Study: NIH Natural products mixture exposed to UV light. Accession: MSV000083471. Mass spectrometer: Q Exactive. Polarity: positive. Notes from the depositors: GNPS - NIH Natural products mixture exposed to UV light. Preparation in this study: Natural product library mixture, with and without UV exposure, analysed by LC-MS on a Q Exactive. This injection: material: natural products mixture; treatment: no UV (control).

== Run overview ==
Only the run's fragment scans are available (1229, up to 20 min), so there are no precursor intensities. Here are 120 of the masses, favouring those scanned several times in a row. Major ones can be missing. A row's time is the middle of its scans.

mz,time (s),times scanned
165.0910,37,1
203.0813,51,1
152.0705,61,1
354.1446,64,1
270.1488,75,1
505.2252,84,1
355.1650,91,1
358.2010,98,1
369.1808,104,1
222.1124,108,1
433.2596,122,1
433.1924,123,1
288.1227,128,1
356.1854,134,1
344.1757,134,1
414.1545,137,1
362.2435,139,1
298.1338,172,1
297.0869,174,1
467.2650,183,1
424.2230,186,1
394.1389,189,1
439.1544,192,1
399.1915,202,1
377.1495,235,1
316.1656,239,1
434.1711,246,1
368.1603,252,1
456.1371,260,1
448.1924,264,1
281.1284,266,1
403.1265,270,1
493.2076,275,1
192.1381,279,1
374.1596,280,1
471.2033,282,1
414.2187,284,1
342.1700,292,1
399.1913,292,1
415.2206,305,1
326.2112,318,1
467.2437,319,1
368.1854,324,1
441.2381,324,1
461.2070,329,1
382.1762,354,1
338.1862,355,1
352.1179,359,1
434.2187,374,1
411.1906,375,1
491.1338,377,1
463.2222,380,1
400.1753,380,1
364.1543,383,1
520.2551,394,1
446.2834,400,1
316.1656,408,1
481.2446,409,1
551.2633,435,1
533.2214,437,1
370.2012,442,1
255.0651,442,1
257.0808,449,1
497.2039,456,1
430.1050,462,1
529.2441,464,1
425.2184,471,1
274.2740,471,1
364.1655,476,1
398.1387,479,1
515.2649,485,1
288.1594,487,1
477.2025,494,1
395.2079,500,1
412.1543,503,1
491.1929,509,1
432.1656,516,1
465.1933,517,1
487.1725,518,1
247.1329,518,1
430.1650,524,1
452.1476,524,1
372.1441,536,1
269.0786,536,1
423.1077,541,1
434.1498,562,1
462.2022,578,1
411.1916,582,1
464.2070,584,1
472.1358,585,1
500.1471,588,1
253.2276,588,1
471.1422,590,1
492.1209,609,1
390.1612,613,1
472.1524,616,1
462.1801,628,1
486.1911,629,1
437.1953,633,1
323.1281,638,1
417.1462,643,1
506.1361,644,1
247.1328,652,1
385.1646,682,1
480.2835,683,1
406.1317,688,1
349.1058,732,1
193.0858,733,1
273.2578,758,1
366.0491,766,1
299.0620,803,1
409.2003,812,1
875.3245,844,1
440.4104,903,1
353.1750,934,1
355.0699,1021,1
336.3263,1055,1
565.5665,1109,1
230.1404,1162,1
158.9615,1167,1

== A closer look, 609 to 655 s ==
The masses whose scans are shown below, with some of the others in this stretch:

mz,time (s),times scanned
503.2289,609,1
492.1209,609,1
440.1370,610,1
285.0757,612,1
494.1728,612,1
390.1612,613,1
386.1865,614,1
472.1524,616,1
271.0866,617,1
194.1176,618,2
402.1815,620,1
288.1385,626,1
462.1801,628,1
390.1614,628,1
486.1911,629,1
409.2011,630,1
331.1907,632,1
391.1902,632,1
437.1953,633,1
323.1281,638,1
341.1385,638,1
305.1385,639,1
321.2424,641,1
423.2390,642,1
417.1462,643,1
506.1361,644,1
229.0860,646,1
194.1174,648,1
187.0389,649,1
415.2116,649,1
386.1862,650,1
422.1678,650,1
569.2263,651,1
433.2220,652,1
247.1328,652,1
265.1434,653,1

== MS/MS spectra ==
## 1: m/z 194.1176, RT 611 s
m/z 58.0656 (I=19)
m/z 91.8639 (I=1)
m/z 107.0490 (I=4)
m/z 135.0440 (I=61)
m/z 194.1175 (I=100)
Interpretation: Composition C11H16NO2+; not identified further. Possibly formed in the source.
Peaks:
194.1175 C11H16NO2+ precursor
135.0440 C8H7O2+ (C3H9N lost)
107.0490 C7H7O+ (C4H9NO lost)
58.0656 C3H8N+

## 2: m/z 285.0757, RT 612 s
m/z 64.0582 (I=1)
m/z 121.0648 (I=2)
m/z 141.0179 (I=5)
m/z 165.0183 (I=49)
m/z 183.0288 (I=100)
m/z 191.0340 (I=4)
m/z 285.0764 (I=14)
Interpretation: Ion C16H13O5+, likely [M+H]+ of C16H12O5; structure open.
Peaks:
285.0764 C16H13O5+ precursor
183.0288 C8H7O5+
165.0183 C8H5O4+
141.0179 C6H5O4+

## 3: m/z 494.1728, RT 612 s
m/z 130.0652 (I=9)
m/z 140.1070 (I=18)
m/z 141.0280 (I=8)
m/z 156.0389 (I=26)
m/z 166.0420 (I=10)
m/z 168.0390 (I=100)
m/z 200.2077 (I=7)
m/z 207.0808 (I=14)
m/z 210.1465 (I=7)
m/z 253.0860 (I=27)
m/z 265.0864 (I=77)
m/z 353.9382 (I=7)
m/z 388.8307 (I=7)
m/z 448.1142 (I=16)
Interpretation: By mass alone: 140.1070 C8H14NO+, 130.0652 C9H8N+. Formula: undetermined. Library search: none.

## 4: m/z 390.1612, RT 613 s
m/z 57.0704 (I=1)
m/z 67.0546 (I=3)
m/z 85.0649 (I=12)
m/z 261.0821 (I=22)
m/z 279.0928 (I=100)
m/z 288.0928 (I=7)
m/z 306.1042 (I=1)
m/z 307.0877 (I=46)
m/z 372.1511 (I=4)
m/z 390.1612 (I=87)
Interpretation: Ion C23H21FN3O2+, likely [M+H]+ of C23H20FN3O2; structure open.
Peaks:
390.1612 C23H21FN3O2+ precursor
372.1511 C23H19FN3O+ (H2O lost)
307.0877 C18H12FN2O2+ (C5H9N lost)
288.0928 C18H11FN3+
279.0928 C17H12FN2O+
261.0821 C17H10FN2+
85.0649 C5H9O+

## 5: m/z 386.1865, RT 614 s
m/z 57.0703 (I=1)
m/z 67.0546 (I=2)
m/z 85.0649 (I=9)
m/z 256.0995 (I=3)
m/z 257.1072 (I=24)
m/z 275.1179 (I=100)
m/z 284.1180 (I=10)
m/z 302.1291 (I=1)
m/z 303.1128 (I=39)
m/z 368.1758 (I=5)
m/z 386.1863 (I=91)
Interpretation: [M+H]+ of C24H23N3O2; a weak lead is Cc1ccc(-c2[nH]c(C(=O)NCC3CCCO3)cc3c4ccccc4nc2-3)cc1 or something close to it. Likely class: Harmala alkaloids.
Possible structures for C24H23N3O2 [M+H]+ (probability):
Cc1ccc(-c2[nH]c(C(=O)NCC3CCCO3)cc3c4ccccc4nc2-3)cc1, p=0.30
Cc1ccccc1-c1nc(C(=O)NCC2CCCO2)cc2c1[nH]c1ccccc12, p=0.09
other, p=0.61
Peaks:
386.1863 C24H24N3O2+ precursor
368.1758 C24H22N3O+ (H2O lost)
303.1128 C19H15N2O2+ (C5H9N lost)
284.1180 C19H14N3+
275.1179 C18H15N2O+
257.1072 C18H13N2+
85.0649 C5H9O+

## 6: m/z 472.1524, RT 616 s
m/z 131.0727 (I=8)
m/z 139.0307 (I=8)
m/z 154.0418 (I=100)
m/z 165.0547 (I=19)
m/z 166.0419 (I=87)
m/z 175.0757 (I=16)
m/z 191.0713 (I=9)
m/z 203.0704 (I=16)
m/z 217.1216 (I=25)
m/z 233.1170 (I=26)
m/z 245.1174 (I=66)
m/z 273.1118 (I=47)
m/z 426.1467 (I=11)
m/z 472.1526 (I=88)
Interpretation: Level 3: C25H26ClNO6 | [M+H]+ | CCCCc1cc(=O)oc2cc(C)cc(OCC(=O)NC(Cc3ccc(Cl)cc3)C(=O)O)c12 or isomer. (Carboxylic acids and derivatives).
Peaks:
472.1526 C25H27ClNO6+ precursor
426.1467 C24H25ClNO4+ (CH2O2 lost)
273.1118 C16H17O4+
245.1174 C15H17O3+
233.1170 C14H17O3+
217.1216 C14H17O2+
203.0704 C12H11O3+
175.0757 C11H11O2+
166.0419 C9H9ClN+
165.0547 C9H9O3+
154.0418 C8H9ClN+
139.0307 C8H8Cl+

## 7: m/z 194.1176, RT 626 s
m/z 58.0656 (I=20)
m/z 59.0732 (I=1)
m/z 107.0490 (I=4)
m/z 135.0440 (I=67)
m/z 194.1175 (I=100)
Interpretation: [M]+ of C11H16NO2; a weak lead is (4-carboxyphenyl)methyl-trimethylazanium, C[N+](C)(C)Cc1ccc(C(=O)O)cc1 or something close to it.
Possible structures for C11H16NO2 [M]+ (probability):
(4-carboxyphenyl)methyl-trimethylazanium, C[N+](C)(C)Cc1ccc(C(=O)O)cc1, p=0.39
(3-carboxyphenyl)methyl-trimethylazanium, C[N+](C)(C)Cc1cccc(C(=O)O)c1, p=0.06
other, p=0.55
Peaks:
194.1175 C11H16NO2+ precursor
135.0440 C8H7O2+ (C3H9N lost)
107.0490 C7H7O+ (C4H9NO lost)
58.0656 C3H8N+

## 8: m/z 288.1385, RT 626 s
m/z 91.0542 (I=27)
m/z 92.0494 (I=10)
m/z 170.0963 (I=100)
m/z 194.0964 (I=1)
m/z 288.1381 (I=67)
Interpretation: [M+H]+ of C20H17NO, probably Acetamide, N,N,2-triphenyl-, O=C(Cc1ccccc1)N(c1ccccc1)c1ccccc1.
Possible structures for C20H17NO [M+H]+ (probability):
Acetamide, N,N,2-triphenyl-, O=C(Cc1ccccc1)N(c1ccccc1)c1ccccc1, p=0.85
other, p=0.15
Peaks:
288.1381 C20H18NO+ precursor
170.0963 C12H12N+
92.0494 C6H6N+
91.0542 C7H7+ benzyl/tropylium

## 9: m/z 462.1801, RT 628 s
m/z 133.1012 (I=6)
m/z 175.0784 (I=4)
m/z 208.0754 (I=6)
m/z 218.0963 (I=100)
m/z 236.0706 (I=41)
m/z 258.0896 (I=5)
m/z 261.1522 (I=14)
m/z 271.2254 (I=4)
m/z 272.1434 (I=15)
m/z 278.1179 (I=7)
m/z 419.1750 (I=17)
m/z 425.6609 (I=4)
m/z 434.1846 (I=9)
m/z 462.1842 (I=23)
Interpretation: Mass differences fit HNCO to 419.1750. By mass alone: 133.1012 C10H13+. Formula: undetermined. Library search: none.

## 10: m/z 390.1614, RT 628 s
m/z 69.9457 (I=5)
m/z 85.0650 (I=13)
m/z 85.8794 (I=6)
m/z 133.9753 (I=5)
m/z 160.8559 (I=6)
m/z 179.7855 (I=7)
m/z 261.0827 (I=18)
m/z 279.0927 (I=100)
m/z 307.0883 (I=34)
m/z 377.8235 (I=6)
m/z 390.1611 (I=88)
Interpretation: Ion C23H21FN3O2+, likely [M+H]+ of C23H20FN3O2; structure open. Likely class: Harmala alkaloids.
Peaks:
390.1611 C23H21FN3O2+ precursor
307.0883 C18H12FN2O2+ (C5H9N lost)
279.0927 C17H12FN2O+
261.0827 C17H10FN2+
85.0650 C5H9O+

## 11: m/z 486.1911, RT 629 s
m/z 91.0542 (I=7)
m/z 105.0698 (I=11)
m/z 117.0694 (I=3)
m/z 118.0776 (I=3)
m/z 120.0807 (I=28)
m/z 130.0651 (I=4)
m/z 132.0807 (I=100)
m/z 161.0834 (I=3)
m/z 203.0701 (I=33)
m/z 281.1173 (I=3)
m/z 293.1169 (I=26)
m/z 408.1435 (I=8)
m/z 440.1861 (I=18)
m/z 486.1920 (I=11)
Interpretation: [M+H]+ of C29H27NO6; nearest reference Cc1c(Cc2ccccc2)c(=O)oc2c(C)c(OCC(=O)NC(Cc3ccccc3)C(=O)O)ccc12, or a close isomer. (Carboxylic acids and derivatives).
Peaks:
486.1920 C29H28NO6+ precursor
440.1861 C28H26NO4+ (CH2O2 lost)
408.1435 C23H22NO6+ (C6H6 lost)
293.1169 C19H17O3+
281.1173 C18H17O3+
203.0701 C12H11O3+
132.0807 C9H10N+
130.0651 C9H8N+
120.0807 C8H10N+
105.0698 C8H9+

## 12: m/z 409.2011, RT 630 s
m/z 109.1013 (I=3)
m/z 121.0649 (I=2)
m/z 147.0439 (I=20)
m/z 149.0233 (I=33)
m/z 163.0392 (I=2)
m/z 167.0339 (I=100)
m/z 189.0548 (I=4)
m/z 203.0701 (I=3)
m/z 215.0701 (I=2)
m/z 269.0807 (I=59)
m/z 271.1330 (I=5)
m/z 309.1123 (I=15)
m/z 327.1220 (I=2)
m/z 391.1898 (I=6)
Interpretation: Composition C25H29O5+; not identified further.
Peaks:
391.1898 C25H27O4+ (H2O lost)
309.1123 C19H17O4+
271.1330 C17H19O3+
269.0807 C16H13O4+
167.0339 C8H7O4+
149.0233 C8H5O3+
147.0439 C9H7O2+

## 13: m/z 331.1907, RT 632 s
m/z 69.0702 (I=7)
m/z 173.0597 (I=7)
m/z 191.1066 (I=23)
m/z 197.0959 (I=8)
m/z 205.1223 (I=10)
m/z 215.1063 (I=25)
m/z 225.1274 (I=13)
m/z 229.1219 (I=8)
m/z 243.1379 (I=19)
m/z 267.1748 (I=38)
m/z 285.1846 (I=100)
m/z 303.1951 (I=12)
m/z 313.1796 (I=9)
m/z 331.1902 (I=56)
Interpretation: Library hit: carnosol; C20H26O4; [M+H]+; CC(C)c1cc2c(c(O)c1O)C13CCCC(C)(C)C1CC2OC3=O. (Prenol lipids).
Peaks:
331.1902 C20H27O4+ precursor
313.1796 C20H25O3+ (H2O lost)
303.1951 C19H27O3+ (CO lost)
285.1846 C19H25O2+ (CH2O2 lost)
267.1748 C19H23O+ (CH2O2 + H2O lost)
243.1379 C16H19O2+ (C4H8O2 lost)
229.1219 C15H17O2+
225.1274 C16H17O+
215.1063 C14H15O2+
205.1223 C13H17O2+
197.0959 C14H13O+
191.1066 C12H15O2+
173.0597 C11H9O2+

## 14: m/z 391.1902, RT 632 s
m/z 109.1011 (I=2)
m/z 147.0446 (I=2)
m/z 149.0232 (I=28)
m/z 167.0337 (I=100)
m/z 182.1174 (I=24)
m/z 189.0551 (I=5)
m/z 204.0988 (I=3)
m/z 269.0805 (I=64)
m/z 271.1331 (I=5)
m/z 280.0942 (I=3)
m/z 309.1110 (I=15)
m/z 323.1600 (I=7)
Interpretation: Composition C25H27O4+; not identified further.
Possible structures for C25H28O5 [M+H-H2O]+ (probability):
C=C(C)C(O)CCC(C)=CCc1c(O)ccc(C(=O)C=Cc2ccc(O)cc2)c1O, p=0.11
other, p=0.89
Peaks:
309.1110 C19H17O4+ (C6H10 lost)
271.1331 C17H19O3+
269.0805 C16H13O4+
189.0551 C11H9O3+
167.0337 C8H7O4+
149.0232 C8H5O3+

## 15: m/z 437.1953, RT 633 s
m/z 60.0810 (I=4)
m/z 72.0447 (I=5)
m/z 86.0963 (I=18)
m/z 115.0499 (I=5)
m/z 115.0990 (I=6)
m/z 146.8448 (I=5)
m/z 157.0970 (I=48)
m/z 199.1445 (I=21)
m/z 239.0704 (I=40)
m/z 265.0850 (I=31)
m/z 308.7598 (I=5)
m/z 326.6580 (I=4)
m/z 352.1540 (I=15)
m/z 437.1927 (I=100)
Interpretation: By mass alone: 157.0970 C7H13N2O2+, 115.0499 C4H7N2O2+, 86.0963 C5H12N+, 72.0447 C3H6NO+, 60.0810 C3H10N+. Often a marker: 86.0963 (leucine or isoleucine immonium); isomers are possible. Tentative formulas, best first: C18H33N2O8S+ 0.42. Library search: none.

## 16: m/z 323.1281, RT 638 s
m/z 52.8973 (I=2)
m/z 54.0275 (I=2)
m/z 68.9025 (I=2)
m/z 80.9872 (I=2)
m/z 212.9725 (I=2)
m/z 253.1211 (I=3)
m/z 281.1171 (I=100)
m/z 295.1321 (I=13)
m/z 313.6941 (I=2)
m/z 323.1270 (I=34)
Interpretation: Tentative composition C20H19O4+.
Possible structures for C20H20O5 [M+H-H2O]+ (probability):
Cc1c(CCC(=O)O)c(=O)oc2c(C)c3oc4c(c3cc12)CCCC4, p=0.11
other, p=0.89
Peaks:
323.1270 C20H19O4+ precursor
295.1321 C19H19O3+ (CO lost)
281.1171 C18H17O3+ (C2H2O lost)

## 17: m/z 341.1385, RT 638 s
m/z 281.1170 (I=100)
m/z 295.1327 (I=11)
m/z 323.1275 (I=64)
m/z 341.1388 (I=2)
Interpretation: Ion C20H21O5+, likely [M+H]+ of C20H20O5; structure open.
Possible structures for C20H20O5 [M+H]+ (probability):
Cc1c(CCC(=O)O)c(=O)oc2c(C)c3oc4c(c3cc12)CCCC4, p=0.40
COC(=O)C1(C)CCCc2c1ccc1c2C(=O)C(=O)C2=C1OCC2C, p=0.23
other, p=0.37
Peaks:
341.1388 C20H21O5+ precursor
323.1275 C20H19O4+ (H2O lost)
295.1327 C19H19O3+ (CH2O2 lost)
281.1170 C18H17O3+ (C2H4O2 lost)

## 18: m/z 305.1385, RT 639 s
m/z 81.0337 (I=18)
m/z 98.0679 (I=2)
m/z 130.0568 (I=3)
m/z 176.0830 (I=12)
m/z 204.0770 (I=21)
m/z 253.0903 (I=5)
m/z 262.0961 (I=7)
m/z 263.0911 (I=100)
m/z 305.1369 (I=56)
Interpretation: Ion C17H21O5+, likely [M+H]+ of C17H20O5; structure open.
Possible structures for C17H20O5 [M+H]+ (probability):
Cc1c(C)c2ccc(OCC(=O)OC(C)C)c(C)c2oc1=O, p=0.10
CC(C)=C1Oc2cc(OCC(=O)OC(C)C)cc(C)c2C1=O, p=0.04
propan-2-yl 2-(2-oxo-4-propylchromen-7-yl)oxyacetate, CCCc1cc(=O)oc2cc(OCC(=O)OC(C)C)ccc12, p=0.03
other, p=0.83
Peaks:
305.1369 C17H21O5+ precursor
263.0911 C14H15O5+ (C3H6 lost)
204.0770 C12H12O3+•
176.0830 C11H12O2+•
81.0337 C5H5O+

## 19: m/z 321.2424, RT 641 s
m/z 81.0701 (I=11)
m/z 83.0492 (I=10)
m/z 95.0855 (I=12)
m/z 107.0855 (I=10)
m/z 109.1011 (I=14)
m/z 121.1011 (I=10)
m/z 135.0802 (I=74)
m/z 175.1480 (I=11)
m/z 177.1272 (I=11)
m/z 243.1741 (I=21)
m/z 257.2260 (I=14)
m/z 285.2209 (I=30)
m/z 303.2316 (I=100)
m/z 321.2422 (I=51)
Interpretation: Ion C20H33O3+, likely [M+H]+ of C20H32O3; structure open.
Possible structures for C20H32O3 [M+H]+ (probability):
CC1=CC(=O)CC2C1(C)CCC(C)C2(C)CCC(C)CC(=O)O, p=0.38
CC1=C(CCC(C)CC(=O)O)C2(C)CCCC(C)(C)C2CC1=O, p=0.15
6-Oxocativic acid, CC1=CC(=O)C2C(C)(C)CCCC2(C)C1CCC(C)CC(=O)O, p=0.11
other, p=0.36
Peaks:
321.2422 C20H33O3+ precursor
303.2316 C20H31O2+ (H2O lost)
285.2209 C20H29O+ (2 H2O lost)
257.2260 C19H29+ (CH2O2 + H2O lost)
243.1741 C17H23O+
177.1272 C12H17O+
175.1480 C13H19+
135.0802 C9H11O+
121.1011 C9H13+
109.1011 C8H13+
107.0855 C8H11+
95.0855 C7H11+
83.0492 C5H7O+
81.0701 C6H9+

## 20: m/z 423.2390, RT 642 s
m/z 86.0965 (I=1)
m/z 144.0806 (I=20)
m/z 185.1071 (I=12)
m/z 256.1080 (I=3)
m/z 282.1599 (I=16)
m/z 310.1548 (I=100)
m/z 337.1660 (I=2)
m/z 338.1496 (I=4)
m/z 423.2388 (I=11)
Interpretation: Likely CC(C)C(C(=O)NC1CCCC1)N1C(=O)N2CCc3c([nH]c4ccccc34)C2(C)C1=O or a close isomer (C24H30N4O3, [M+H]+).
Peaks:
423.2388 C24H31N4O3+ precursor
310.1548 C18H20N3O2+
282.1599 C17H20N3O+
185.1071 C12H13N2+
144.0806 C10H10N+

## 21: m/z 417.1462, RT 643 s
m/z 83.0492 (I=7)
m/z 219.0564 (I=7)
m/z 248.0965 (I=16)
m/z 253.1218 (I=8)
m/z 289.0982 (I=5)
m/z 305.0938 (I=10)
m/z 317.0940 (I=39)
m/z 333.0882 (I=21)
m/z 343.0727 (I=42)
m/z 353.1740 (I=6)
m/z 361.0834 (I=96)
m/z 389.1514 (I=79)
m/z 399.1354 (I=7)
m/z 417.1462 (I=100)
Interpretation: Mass differences fit CO to 389.1514, C4H8 to 361.0834. Tentative formulas, best first: C22H26O6P+ 0.79; C23H26ClO5+ 0.19. Assuming C22H26O6P+: fragments: 399.1354 C22H24O5P+, 389.1514 C21H26O5P+, 361.0834 C18H18O6P+, 343.0727 C18H16O5P+, 333.0882 C17H18O5P+, 317.0940 C17H18O4P+, 305.0938 C16H18O4P+, 289.0982 C16H18O3P+, 253.1218 C17H17O2+, 83.0492 C5H7O+. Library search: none.

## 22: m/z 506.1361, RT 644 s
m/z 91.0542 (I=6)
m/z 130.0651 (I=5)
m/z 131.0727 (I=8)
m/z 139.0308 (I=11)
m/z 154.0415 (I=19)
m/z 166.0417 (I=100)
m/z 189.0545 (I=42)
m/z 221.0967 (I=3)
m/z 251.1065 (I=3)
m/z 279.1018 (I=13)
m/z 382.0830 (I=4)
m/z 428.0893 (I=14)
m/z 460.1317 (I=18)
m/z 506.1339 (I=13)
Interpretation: C28H24ClNO6, [M+H]+: Cc1c(Cc2ccccc2)c(=O)oc2cc(OCC(=O)NC(Cc3ccc(Cl)cc3)C(=O)O)ccc12 or an isomer (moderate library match).
Peaks:
506.1339 C28H25ClNO6+ precursor
460.1317 C27H23ClNO4+ (CH2O2 lost)
428.0893 C22H19ClNO6+ (C6H6 lost)
279.1018 C18H15O3+
251.1065 C17H15O2+
221.0967 C16H13O+
189.0545 C11H9O3+
166.0417 C9H9ClN+
154.0415 C8H9ClN+
139.0308 C8H8Cl+
130.0651 C9H8N+

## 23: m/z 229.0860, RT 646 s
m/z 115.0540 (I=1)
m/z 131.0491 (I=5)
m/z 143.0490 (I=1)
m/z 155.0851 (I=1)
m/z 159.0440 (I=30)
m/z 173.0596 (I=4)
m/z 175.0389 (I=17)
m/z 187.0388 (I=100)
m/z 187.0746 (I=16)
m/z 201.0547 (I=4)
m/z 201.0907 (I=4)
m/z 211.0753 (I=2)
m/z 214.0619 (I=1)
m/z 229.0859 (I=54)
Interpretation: Composition C14H13O3+; not identified further.
Peaks:
229.0859 C14H13O3+ precursor
201.0907 C13H13O2+ (CO lost)
201.0547 C12H9O3+ (C2H4 lost)
187.0746 C12H11O2+ (C2H2O lost)
187.0388 C11H7O3+ (C3H6 lost)
175.0389 C10H7O3+ (C4H6 lost)
159.0440 C10H7O2+ (C4H6O lost)
131.0491 C9H7O+ (C5H6O2 lost)

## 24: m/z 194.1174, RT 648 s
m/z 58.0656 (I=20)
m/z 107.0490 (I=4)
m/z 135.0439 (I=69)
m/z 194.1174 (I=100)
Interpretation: [M]+ of C11H16NO2; a weak lead is (4-carboxyphenyl)methyl-trimethylazanium, C[N+](C)(C)Cc1ccc(C(=O)O)cc1 or something close to it.
Possible structures for C11H16NO2 [M]+ (probability):
(4-carboxyphenyl)methyl-trimethylazanium, C[N+](C)(C)Cc1ccc(C(=O)O)cc1, p=0.39
(3-carboxyphenyl)methyl-trimethylazanium, C[N+](C)(C)Cc1cccc(C(=O)O)c1, p=0.06
other, p=0.55
Peaks:
194.1174 C11H16NO2+ precursor
135.0439 C8H7O2+ (C3H9N lost)
107.0490 C7H7O+ (C4H9NO lost)
58.0656 C3H8N+

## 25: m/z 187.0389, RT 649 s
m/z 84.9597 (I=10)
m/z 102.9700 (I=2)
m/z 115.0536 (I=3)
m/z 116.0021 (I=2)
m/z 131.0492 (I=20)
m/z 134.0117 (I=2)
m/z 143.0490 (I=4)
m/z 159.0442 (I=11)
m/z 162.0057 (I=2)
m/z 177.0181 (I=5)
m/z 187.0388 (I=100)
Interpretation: Ion C11H7O3+, likely [M+H]+ of C11H6O3; structure open. Likely class: Coumarins and derivatives.
Possible structures for C11H6O3 [M+H]+ (probability):
angelicin, O=c1ccc2ccc3occc3c2o1, p=0.27
Pseudoisopsoralen, O=c1ccc2ccc3ccoc3c2o1, p=0.07
pyrano[3,2-b][1]benzofuran-2-one, O=c1ccc2oc3ccccc3c2o1, p=0.05
Psoralen, O=c1ccc2cc3ccoc3cc2o1, p=0.05
other, p=0.56
Peaks:
187.0388 C11H7O3+ precursor
159.0442 C10H7O2+ (CO lost)
143.0490 C10H7O+ (CO2 lost)
131.0492 C9H7O+ (C2O2 lost)
115.0536 C9H7+ (C2O3 lost)

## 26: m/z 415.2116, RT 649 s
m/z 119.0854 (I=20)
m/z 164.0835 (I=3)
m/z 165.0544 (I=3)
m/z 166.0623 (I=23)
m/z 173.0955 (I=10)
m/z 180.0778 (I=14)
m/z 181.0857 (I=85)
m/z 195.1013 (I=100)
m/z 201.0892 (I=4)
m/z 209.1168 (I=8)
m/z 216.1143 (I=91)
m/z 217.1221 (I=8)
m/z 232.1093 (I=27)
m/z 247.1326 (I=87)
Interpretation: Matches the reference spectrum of 3,4-dimethyl-2,5-bis(3,4,5-trimethoxyphenyl)oxolane. Formula C24H32O7, ion [M+H-H2O]+, structure COc1cc(C2OC(c3cc(OC)c(OC)c(OC)c3)C(C)C2C)cc(OC)c1OC.
Peaks:
247.1326 C15H19O3+
232.1093 C14H16O3+•
217.1221 C14H17O2+
216.1143 C14H16O2+•
209.1168 C12H17O3+
195.1013 C11H15O3+
181.0857 C10H13O3+
180.0778 C10H12O3+•
173.0955 C12H13O+
166.0623 C9H10O3+•
165.0544 C9H9O3+
119.0854 C9H11+

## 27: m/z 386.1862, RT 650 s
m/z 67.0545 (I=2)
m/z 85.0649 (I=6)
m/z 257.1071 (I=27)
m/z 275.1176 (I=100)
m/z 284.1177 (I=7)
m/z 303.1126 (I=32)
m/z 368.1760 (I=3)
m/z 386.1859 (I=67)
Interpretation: [M+H]+ of C24H23N3O2; a weak lead is Cc1ccc(-c2[nH]c(C(=O)NCC3CCCO3)cc3c4ccccc4nc2-3)cc1 or something close to it.
Possible structures for C24H23N3O2 [M+H]+ (probability):
Cc1ccc(-c2[nH]c(C(=O)NCC3CCCO3)cc3c4ccccc4nc2-3)cc1, p=0.36
Cc1ccccc1-c1nc(C(=O)NCC2CCCO2)cc2c1[nH]c1ccccc12, p=0.09
other, p=0.55
Peaks:
386.1859 C24H24N3O2+ precursor
303.1126 C19H15N2O2+ (C5H9N lost)
284.1177 C19H14N3+
275.1176 C18H15N2O+
257.1071 C18H13N2+
85.0649 C5H9O+

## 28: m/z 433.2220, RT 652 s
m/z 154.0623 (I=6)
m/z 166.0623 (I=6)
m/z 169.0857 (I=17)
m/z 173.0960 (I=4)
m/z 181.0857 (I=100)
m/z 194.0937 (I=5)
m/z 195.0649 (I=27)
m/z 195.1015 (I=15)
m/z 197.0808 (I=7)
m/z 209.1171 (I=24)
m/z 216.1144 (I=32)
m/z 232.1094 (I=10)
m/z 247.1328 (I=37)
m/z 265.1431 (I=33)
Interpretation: Comes out with scan 26, and the two masses fit one molecule, C24H32O7, as [M+H-H2O]+ there and [M+H]+ here. Level 2: 3,4-dimethyl-2,5-bis(3,4,5-trimethoxyphenyl)oxolane | C24H32O7 | [M+H]+ | COc1cc(C2OC(c3cc(OC)c(OC)c(OC)c3)C(C)C2C)cc(OC)c1OC. Compound class: Furanoid lignans.
Peaks:
265.1431 C15H21O4+
247.1328 C15H19O3+
216.1144 C14H16O2+•
209.1171 C12H17O3+
197.0808 C10H13O4+
195.1015 C11H15O3+
195.0649 C10H11O4+
181.0857 C10H13O3+
173.0960 C12H13O+
169.0857 C9H13O3+

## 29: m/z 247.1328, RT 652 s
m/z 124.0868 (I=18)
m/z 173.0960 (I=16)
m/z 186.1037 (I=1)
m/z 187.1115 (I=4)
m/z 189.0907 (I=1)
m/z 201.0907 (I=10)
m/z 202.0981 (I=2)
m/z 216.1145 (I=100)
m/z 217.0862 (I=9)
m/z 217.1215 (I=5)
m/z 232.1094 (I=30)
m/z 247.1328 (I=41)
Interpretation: Composition C15H19O3+; not identified further. Likely class: Naphthalenes.
Peaks:
247.1328 C15H19O3+ precursor
232.1094 C14H16O3+•
217.1215 C14H17O2+ (CH2O lost)
217.0862 C13H13O3+ (C2H6 lost)
216.1145 C14H16O2+•
201.0907 C13H13O2+ (C2H6O lost)
173.0960 C12H13O+ (C3H6O2 lost)

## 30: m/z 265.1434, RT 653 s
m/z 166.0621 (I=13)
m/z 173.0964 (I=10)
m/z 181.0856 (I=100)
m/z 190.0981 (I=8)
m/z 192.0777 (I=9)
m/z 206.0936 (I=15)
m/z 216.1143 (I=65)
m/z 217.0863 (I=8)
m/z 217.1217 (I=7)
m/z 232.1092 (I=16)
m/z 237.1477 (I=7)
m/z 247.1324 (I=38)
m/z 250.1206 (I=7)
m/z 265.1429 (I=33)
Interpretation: Composition C15H21O4+; not identified further.
Peaks:
265.1429 C15H21O4+ precursor
247.1324 C15H19O3+ (H2O lost)
237.1477 C14H21O3+ (CO lost)
232.1092 C14H16O3+•
217.1217 C14H17O2+ (CH4O2 lost)
217.0863 C13H13O3+
216.1143 C14H16O2+•
206.0936 C12H14O3+•
181.0856 C10H13O3+ (C5H8O lost)
173.0964 C12H13O+ (C3H8O3 lost)
166.0621 C9H10O3+•

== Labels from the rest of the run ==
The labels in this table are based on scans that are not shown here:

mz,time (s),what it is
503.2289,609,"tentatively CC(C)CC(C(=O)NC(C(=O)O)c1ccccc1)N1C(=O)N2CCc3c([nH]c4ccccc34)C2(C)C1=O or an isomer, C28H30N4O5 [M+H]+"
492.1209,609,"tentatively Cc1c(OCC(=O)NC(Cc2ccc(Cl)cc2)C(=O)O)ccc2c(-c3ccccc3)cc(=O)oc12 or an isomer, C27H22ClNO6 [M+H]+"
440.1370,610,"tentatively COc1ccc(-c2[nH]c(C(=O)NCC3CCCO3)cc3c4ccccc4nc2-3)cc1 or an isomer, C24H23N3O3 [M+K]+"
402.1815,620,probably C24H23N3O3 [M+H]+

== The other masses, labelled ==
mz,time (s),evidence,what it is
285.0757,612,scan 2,probably C16H12O5 [M+H]+
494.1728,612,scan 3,unknown
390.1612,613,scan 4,probably C23H20FN3O2 [M+H]+
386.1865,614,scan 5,"tentatively Cc1ccc(-c2[nH]c(C(=O)NCC3CCCO3)cc3c4ccccc4nc2-3)cc1 or an isomer, C24H23N3O2 [M+H]+"
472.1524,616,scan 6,"tentatively CCCCc1cc(=O)oc2cc(C)cc(OCC(=O)NC(Cc3ccc(Cl)cc3)C(=O)O)c12 or an isomer, C25H26ClNO6 [M+H]+"
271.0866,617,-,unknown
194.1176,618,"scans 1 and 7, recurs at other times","tentatively (4-carboxyphenyl)methyl-trimethylazanium or an isomer, C11H16NO2 [M]+, usually a lab contaminant (perhaps background, or a peak's tail)"
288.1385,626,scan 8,"likely Acetamide, N,N,2-triphenyl-, C20H17NO [M+H]+"
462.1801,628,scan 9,unknown
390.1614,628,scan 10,probably C23H20FN3O2 [M+H]+
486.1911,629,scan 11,"tentatively Cc1c(Cc2ccccc2)c(=O)oc2c(C)c(OCC(=O)NC(Cc3ccccc3)C(=O)O)ccc12 or an isomer, C29H27NO6 [M+H]+"
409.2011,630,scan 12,C25H29O5+
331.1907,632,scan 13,"putatively carnosol, C20H26O4 [M+H]+"
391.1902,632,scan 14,C25H27O4+
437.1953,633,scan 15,unknown
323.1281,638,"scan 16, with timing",probably [M+H-H2O]+ of the molecule that gives 341.1385 (C20H20O5)
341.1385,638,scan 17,probably C20H20O5 [M+H]+
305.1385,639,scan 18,probably C17H20O5 [M+H]+
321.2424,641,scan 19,probably C20H32O3 [M+H]+
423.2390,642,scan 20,"likely CC(C)C(C(=O)NC1CCCC1)N1C(=O)N2CCc3c([nH]c4ccccc34)C2(C)C1=O or an isomer, C24H30N4O3 [M+H]+"
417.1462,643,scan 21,unknown
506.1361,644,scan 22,"tentatively Cc1c(Cc2ccccc2)c(=O)oc2cc(OCC(=O)NC(Cc3ccc(Cl)cc3)C(=O)O)ccc12 or an isomer, C28H24ClNO6 [M+H]+"
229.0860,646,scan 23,C14H13O3+
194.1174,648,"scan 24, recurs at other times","tentatively (4-carboxyphenyl)methyl-trimethylazanium or an isomer, C11H16NO2 [M]+, usually a lab contaminant (perhaps background, or a peak's tail)"
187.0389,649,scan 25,probably C11H6O3 [M+H]+
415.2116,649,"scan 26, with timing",probably [M+H-H2O]+ of the molecule that gives 433.2220 (C24H32O7)
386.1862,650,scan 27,"tentatively Cc1ccc(-c2[nH]c(C(=O)NCC3CCCO3)cc3c4ccccc4nc2-3)cc1 or an isomer, C24H23N3O2 [M+H]+"
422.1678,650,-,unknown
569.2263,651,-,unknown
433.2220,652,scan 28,"putatively 3,4-dimethyl-2,5-bis(3,4,5-trimethoxyphenyl)oxolane, C24H32O7 [M+H]+"
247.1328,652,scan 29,C15H19O3+
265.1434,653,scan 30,C15H21O4+

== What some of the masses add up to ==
- At 638 s, 2 masses probably come from one molecule, C20H20O5: 341.1385 [M+H]+ and 323.1281 [M+H-H2O]+.
- At 652 s, 2 masses probably come from one molecule, putatively 3,4-dimethyl-2,5-bis(3,4,5-trimethoxyphenyl)oxolane (C24H32O7): 433.2220 [M+H]+ and 415.2116 [M+H-H2O]+.